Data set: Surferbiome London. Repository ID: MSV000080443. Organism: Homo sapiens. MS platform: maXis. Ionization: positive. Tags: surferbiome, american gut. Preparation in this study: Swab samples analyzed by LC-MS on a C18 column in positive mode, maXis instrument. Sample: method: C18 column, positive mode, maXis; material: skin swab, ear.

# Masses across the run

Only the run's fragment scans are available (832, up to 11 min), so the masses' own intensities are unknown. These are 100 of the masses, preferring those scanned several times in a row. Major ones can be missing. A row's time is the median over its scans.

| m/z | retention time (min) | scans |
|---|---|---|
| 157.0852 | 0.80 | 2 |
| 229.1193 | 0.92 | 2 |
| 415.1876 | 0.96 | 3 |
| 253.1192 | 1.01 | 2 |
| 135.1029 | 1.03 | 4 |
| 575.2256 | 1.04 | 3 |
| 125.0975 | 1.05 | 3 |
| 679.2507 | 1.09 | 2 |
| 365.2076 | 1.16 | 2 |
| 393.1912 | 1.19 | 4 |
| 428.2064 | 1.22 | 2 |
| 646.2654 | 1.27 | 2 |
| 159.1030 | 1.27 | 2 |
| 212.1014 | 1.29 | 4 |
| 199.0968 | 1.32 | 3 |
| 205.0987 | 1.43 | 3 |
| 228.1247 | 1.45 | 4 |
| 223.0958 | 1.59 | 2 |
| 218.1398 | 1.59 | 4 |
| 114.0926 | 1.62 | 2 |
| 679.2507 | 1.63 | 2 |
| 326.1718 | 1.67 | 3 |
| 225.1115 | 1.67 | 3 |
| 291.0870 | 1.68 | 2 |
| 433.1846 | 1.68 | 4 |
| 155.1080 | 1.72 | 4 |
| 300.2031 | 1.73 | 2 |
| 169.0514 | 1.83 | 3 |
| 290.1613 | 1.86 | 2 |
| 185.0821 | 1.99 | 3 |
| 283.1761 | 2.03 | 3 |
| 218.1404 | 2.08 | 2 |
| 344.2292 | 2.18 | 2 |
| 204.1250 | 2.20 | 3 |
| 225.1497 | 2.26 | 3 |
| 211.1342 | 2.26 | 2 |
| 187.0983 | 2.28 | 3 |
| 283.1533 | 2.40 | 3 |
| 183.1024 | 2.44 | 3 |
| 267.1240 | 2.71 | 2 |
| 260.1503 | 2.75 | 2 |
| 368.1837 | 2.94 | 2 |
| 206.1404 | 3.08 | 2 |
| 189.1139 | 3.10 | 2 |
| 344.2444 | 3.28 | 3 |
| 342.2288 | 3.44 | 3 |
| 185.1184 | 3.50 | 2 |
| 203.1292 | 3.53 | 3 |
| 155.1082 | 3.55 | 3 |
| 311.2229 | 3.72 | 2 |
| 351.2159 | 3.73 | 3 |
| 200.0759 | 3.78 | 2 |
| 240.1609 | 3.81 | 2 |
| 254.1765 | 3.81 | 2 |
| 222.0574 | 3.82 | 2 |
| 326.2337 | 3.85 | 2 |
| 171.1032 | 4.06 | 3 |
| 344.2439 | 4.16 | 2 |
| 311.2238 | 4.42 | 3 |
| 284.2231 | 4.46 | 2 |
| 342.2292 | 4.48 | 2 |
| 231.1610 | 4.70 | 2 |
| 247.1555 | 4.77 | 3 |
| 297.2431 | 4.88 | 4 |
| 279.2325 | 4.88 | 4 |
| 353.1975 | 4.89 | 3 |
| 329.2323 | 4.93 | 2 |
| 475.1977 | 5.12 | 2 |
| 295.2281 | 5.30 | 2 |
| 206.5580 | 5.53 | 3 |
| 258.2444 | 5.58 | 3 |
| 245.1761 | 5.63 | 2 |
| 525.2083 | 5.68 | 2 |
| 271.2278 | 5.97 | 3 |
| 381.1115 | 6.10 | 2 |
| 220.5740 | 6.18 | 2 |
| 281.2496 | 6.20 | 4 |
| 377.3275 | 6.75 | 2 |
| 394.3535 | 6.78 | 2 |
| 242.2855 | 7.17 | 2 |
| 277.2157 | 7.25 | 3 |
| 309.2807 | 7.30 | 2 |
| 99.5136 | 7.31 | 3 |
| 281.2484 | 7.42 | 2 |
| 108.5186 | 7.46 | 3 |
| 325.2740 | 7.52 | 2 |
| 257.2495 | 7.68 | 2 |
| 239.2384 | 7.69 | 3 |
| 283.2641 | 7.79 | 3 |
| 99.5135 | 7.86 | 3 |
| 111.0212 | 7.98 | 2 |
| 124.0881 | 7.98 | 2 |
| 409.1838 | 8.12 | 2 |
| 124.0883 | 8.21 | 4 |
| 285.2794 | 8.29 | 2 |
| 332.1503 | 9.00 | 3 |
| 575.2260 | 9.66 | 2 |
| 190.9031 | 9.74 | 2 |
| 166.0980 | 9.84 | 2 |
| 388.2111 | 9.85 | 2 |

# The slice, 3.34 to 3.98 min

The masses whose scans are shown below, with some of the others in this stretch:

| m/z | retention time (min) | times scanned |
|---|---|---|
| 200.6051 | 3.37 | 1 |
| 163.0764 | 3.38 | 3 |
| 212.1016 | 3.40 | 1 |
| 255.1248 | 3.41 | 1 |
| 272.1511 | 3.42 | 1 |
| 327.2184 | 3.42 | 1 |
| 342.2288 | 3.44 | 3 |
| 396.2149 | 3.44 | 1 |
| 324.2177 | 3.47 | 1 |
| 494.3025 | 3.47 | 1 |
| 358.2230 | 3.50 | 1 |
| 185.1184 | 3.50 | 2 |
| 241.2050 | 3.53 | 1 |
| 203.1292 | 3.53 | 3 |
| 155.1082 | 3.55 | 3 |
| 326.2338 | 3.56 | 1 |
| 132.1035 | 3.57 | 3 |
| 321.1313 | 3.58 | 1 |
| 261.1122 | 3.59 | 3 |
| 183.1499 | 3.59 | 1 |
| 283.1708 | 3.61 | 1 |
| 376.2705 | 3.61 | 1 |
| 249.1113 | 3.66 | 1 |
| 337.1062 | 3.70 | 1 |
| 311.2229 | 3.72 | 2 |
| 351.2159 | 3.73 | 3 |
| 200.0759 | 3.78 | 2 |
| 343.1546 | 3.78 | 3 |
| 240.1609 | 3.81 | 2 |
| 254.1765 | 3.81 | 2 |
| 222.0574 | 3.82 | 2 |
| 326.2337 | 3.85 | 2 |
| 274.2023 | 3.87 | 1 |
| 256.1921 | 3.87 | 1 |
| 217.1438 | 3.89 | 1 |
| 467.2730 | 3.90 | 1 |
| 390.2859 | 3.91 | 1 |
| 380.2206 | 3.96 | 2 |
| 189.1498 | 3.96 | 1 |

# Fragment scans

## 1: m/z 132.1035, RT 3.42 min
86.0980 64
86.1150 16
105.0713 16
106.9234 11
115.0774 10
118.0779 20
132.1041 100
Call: Neutral losses: NH3 to 115.0774, CH2O2 to 86.0980.

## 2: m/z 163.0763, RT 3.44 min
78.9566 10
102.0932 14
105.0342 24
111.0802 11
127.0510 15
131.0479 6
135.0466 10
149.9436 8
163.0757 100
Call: Ion formula C10H11O2+; adduct and structure open. A better scan would help confirm this.

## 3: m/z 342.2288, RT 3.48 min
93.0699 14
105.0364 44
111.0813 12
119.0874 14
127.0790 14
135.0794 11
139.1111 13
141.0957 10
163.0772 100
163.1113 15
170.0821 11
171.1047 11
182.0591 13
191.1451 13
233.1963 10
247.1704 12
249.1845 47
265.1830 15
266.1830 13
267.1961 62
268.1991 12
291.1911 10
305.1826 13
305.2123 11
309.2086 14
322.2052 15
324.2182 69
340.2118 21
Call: Ion formula C18H32NO5+; adduct and structure open. A better scan would help confirm this.

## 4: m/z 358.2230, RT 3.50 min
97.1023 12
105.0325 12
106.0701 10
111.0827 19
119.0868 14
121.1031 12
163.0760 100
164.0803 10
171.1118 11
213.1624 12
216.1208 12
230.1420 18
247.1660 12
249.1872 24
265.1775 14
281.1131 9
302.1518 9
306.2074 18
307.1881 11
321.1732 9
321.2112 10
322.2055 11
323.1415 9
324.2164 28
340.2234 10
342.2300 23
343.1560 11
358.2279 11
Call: Best ion formula, uncertain: C18H32NO6+. Another ion of the same compound would help confirm this.

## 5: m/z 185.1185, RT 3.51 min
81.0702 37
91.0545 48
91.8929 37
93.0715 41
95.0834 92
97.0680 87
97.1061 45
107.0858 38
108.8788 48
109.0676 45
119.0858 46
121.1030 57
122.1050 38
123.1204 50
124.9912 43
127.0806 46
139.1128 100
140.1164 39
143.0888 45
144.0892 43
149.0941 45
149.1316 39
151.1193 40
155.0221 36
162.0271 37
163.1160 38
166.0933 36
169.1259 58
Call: Best ion formula, uncertain: C10H17O3+. A better scan would help confirm this. Much of the strong signal is not assigned to this ion.

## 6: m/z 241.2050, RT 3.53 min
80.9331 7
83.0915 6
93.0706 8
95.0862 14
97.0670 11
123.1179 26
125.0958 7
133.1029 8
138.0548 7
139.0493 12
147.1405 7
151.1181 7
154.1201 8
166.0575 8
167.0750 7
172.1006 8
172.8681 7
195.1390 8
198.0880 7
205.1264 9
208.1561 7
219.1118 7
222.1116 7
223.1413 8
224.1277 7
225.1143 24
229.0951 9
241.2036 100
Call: Not annotated.

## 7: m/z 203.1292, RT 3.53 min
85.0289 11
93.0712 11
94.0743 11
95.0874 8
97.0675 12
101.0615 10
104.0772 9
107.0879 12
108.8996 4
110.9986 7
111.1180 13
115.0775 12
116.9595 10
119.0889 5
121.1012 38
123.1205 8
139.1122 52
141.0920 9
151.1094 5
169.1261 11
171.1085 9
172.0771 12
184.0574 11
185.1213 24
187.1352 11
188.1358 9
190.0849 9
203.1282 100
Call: Best ion formula, uncertain: C10H19O4+. A better scan would help confirm this.

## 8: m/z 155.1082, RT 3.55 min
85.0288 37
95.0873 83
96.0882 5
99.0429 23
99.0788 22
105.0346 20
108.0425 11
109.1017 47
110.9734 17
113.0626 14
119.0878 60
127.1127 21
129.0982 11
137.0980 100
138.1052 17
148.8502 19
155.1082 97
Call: Neutral losses: H2O to 137.0980, CO to 127.1127, CH2O2 to 109.1017, C2H4O2 to 95.0873. Fragments with one fitting formula: 109.1017 C8H13+, 85.0288 C4H5O2+.

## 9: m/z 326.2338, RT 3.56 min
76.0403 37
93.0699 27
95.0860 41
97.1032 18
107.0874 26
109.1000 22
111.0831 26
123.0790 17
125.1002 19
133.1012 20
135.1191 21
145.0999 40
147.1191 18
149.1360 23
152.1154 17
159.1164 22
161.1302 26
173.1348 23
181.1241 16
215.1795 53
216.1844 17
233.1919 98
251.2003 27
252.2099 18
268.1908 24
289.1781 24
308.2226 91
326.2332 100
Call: Best ion formula, uncertain: C18H32NO4+.

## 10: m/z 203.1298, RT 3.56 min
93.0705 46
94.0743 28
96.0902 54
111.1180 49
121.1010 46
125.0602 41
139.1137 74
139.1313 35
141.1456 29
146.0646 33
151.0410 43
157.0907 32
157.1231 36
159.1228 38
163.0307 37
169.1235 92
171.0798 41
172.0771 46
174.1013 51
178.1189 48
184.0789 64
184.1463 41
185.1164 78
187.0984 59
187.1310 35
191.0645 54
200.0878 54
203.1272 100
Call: Neutral losses: CH2O2 to 157.1231, CH2O2 + H2O to 139.1137. Fragments with one fitting formula: 174.1013 C10H12N3+.

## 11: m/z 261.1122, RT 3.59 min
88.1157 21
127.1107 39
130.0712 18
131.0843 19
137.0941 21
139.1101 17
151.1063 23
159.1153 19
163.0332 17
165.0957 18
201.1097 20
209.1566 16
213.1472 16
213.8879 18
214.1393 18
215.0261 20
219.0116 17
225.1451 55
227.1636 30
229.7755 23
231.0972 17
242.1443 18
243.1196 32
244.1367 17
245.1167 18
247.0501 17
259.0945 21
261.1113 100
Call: Fragments with one fitting formula: 131.0843 C10H11+.

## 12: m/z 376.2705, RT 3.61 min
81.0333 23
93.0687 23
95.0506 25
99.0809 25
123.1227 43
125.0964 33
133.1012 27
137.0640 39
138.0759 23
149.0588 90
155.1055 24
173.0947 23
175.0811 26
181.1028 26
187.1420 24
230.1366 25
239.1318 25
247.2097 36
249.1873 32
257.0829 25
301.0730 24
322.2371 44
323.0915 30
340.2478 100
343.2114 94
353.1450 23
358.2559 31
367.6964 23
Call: Best ion formula, uncertain: C19H38NO6+.

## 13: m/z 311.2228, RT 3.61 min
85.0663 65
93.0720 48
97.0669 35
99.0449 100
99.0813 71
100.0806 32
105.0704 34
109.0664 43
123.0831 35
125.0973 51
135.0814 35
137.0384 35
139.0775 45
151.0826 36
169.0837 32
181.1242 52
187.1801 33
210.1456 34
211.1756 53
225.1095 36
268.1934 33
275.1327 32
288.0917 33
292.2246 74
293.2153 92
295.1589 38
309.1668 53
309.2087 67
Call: Best ion formula, uncertain: C18H31O4+. A better scan would help confirm this. Much of the strong signal is not assigned to this ion.

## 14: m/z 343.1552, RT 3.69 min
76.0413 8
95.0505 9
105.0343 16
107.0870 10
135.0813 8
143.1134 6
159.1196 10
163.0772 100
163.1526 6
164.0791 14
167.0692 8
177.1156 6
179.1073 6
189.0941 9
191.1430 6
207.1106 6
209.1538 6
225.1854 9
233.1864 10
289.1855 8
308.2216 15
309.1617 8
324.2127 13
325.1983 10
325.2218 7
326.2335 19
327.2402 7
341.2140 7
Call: Best ion formula, uncertain: C20H23O5+. Much of the strong signal is not assigned to this ion.

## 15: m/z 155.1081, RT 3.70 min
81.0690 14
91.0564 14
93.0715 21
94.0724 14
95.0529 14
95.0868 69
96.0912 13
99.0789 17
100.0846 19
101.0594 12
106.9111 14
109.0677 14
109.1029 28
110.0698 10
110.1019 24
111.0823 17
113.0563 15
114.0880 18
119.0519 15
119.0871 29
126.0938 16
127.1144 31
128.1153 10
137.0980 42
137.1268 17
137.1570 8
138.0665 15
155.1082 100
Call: Neutral losses: H2O to 137.0980, 2 H2O to 119.0871, CH2O2 to 109.1029, C2H4O2 to 95.0868.

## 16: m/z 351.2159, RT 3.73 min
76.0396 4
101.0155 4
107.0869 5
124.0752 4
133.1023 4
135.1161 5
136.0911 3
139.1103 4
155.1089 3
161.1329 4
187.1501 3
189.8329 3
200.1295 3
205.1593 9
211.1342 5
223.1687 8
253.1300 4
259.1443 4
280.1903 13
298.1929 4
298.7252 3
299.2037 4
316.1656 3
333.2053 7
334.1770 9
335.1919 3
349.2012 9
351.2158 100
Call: Best ion formula, uncertain: C20H31O5+.

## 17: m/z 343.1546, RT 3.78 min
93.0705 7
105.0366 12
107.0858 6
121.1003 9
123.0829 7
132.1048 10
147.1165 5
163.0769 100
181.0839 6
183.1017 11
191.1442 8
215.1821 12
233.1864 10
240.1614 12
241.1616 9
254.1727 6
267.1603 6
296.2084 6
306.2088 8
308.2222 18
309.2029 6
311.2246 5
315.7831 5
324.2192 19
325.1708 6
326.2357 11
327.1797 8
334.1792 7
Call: C20H23O5+; most likely C20H22O5 as [M+H]+. No structure assigned.

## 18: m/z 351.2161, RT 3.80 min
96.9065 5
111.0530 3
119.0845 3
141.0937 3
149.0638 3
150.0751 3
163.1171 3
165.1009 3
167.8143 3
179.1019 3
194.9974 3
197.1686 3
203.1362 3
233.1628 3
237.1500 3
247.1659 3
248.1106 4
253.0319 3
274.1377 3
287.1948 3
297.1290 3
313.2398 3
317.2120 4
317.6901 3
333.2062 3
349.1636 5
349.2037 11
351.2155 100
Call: Best ion formula, uncertain: C20H31O5+. A better scan would help confirm this.

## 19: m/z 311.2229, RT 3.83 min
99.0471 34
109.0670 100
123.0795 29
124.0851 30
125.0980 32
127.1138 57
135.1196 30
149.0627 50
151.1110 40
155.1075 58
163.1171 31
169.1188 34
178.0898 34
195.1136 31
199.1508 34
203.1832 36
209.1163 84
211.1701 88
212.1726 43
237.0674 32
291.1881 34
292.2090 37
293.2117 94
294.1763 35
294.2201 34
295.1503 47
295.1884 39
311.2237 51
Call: Neutral losses: H2O to 293.2117.

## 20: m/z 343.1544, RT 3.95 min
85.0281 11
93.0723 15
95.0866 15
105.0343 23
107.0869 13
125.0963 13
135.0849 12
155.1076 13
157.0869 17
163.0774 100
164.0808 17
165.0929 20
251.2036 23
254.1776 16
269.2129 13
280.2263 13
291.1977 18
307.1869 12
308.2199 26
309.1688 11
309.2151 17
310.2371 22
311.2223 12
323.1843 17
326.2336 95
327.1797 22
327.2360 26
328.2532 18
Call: Best ion formula, uncertain: C20H23O5+. Much of the strong signal is not assigned to this ion.

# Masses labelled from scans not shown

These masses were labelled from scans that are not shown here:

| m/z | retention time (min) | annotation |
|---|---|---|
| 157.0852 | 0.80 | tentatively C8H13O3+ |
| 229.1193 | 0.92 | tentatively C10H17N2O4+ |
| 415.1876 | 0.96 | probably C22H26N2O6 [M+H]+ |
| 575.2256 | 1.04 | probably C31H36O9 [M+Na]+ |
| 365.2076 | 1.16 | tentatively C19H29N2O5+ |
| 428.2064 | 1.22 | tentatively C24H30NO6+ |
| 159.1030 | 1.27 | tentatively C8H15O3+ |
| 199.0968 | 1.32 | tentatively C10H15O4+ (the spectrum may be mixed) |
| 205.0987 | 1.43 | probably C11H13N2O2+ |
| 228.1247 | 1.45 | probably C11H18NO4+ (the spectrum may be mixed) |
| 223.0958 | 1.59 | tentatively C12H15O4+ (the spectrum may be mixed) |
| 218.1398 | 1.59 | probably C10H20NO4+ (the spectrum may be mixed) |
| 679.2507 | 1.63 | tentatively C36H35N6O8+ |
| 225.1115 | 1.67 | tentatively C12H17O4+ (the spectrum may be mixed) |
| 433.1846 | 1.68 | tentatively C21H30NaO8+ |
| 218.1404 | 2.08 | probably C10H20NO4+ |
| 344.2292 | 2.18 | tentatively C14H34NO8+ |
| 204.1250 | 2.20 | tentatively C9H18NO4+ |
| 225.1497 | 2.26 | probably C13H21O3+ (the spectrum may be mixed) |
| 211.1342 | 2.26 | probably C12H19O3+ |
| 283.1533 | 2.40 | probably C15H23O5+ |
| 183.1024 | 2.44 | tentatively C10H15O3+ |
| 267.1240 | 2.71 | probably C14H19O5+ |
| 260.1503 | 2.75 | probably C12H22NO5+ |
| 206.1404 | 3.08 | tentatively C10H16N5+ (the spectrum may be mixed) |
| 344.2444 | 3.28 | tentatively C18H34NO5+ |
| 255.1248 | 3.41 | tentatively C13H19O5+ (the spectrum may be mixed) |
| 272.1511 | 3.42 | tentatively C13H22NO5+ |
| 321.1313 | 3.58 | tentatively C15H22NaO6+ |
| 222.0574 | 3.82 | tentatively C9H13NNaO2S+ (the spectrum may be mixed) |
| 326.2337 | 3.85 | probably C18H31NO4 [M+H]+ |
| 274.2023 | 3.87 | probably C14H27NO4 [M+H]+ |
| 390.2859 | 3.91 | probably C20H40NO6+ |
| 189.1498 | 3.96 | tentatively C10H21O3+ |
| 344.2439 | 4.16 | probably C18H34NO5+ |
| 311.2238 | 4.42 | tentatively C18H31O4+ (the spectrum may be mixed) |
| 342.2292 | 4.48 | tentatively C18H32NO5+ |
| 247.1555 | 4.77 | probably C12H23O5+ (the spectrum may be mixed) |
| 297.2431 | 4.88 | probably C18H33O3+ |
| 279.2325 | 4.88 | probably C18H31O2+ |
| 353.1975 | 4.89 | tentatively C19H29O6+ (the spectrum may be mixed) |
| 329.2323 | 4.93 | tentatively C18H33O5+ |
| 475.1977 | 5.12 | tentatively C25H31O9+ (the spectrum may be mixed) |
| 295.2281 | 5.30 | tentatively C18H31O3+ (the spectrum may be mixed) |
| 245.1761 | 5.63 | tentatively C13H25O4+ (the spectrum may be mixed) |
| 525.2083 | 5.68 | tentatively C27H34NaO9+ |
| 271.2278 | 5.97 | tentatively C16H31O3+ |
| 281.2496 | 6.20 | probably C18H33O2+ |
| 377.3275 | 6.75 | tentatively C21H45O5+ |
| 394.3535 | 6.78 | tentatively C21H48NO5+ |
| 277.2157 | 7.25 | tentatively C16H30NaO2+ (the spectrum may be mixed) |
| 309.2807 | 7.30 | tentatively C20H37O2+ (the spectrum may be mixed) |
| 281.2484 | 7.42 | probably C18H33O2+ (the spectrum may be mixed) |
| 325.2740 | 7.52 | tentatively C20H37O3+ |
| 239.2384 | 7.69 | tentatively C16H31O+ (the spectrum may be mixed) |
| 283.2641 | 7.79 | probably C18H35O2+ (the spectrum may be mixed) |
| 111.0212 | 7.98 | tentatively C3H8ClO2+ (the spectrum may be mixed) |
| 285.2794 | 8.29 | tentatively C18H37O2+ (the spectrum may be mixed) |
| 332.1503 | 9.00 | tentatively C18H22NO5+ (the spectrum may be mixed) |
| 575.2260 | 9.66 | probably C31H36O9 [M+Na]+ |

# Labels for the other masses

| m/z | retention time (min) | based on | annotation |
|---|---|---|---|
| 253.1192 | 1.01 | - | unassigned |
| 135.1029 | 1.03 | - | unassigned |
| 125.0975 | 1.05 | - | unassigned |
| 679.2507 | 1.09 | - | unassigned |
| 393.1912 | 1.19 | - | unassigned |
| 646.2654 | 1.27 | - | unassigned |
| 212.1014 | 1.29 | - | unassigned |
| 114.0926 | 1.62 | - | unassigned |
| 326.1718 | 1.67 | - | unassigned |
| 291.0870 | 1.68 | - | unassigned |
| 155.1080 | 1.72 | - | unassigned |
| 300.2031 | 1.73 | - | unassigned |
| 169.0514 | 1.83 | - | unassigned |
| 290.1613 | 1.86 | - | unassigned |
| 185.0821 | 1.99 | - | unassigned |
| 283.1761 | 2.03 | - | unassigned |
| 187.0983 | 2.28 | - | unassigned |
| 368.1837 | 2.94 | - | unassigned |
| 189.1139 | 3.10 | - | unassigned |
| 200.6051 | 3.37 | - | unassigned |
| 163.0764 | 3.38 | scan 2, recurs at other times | probably C10H11O2+ (perhaps background, or a peak's tail) |
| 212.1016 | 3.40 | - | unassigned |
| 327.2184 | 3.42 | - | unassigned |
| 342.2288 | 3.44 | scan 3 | probably C18H32NO5+ |
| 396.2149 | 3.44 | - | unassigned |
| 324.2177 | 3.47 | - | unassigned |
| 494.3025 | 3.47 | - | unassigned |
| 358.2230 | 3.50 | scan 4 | tentatively C18H32NO6+ |
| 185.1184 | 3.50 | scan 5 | tentatively C10H17O3+ (the spectrum may be mixed) |
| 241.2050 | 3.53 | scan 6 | unassigned |
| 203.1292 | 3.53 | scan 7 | tentatively C10H19O4+ |
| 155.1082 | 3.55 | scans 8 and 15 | unassigned |
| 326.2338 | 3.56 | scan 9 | tentatively C18H32NO4+ |
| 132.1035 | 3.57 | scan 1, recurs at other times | unassigned (perhaps background, or a peak's tail) |
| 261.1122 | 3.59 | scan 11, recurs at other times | unassigned (perhaps background, or a peak's tail) |
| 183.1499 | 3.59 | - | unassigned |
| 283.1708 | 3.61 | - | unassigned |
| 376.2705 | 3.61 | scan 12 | tentatively C19H38NO6+ |
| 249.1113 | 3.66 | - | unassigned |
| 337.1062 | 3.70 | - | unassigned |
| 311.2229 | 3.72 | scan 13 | tentatively C18H31O4+ (the spectrum may be mixed) |
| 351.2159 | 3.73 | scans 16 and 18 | tentatively C20H31O5+ |
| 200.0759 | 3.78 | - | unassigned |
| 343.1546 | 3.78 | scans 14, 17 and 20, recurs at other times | probably C20H22O5 [M+H]+ (perhaps background, or a peak's tail) |
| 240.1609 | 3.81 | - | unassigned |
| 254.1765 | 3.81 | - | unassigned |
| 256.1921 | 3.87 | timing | probably [M+H-H2O]+ of the molecule that gives 274.2023 (C14H27NO4) |
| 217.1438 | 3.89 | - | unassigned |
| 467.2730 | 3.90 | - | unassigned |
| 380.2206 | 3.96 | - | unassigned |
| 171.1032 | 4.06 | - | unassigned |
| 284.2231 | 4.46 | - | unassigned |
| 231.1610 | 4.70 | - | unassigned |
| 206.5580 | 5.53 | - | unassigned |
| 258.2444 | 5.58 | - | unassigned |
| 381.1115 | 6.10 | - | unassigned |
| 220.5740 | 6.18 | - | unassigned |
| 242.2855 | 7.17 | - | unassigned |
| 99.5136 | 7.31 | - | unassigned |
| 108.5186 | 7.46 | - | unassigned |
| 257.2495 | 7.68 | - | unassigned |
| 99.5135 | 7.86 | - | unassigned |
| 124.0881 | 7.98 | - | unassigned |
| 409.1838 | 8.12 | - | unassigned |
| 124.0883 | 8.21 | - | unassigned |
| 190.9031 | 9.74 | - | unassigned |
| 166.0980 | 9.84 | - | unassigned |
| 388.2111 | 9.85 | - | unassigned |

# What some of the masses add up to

- At 3.87 min, 2 masses probably come from one molecule, C14H27NO4: 274.2023 [M+H]+ and 256.1921 [M+H-H2O]+.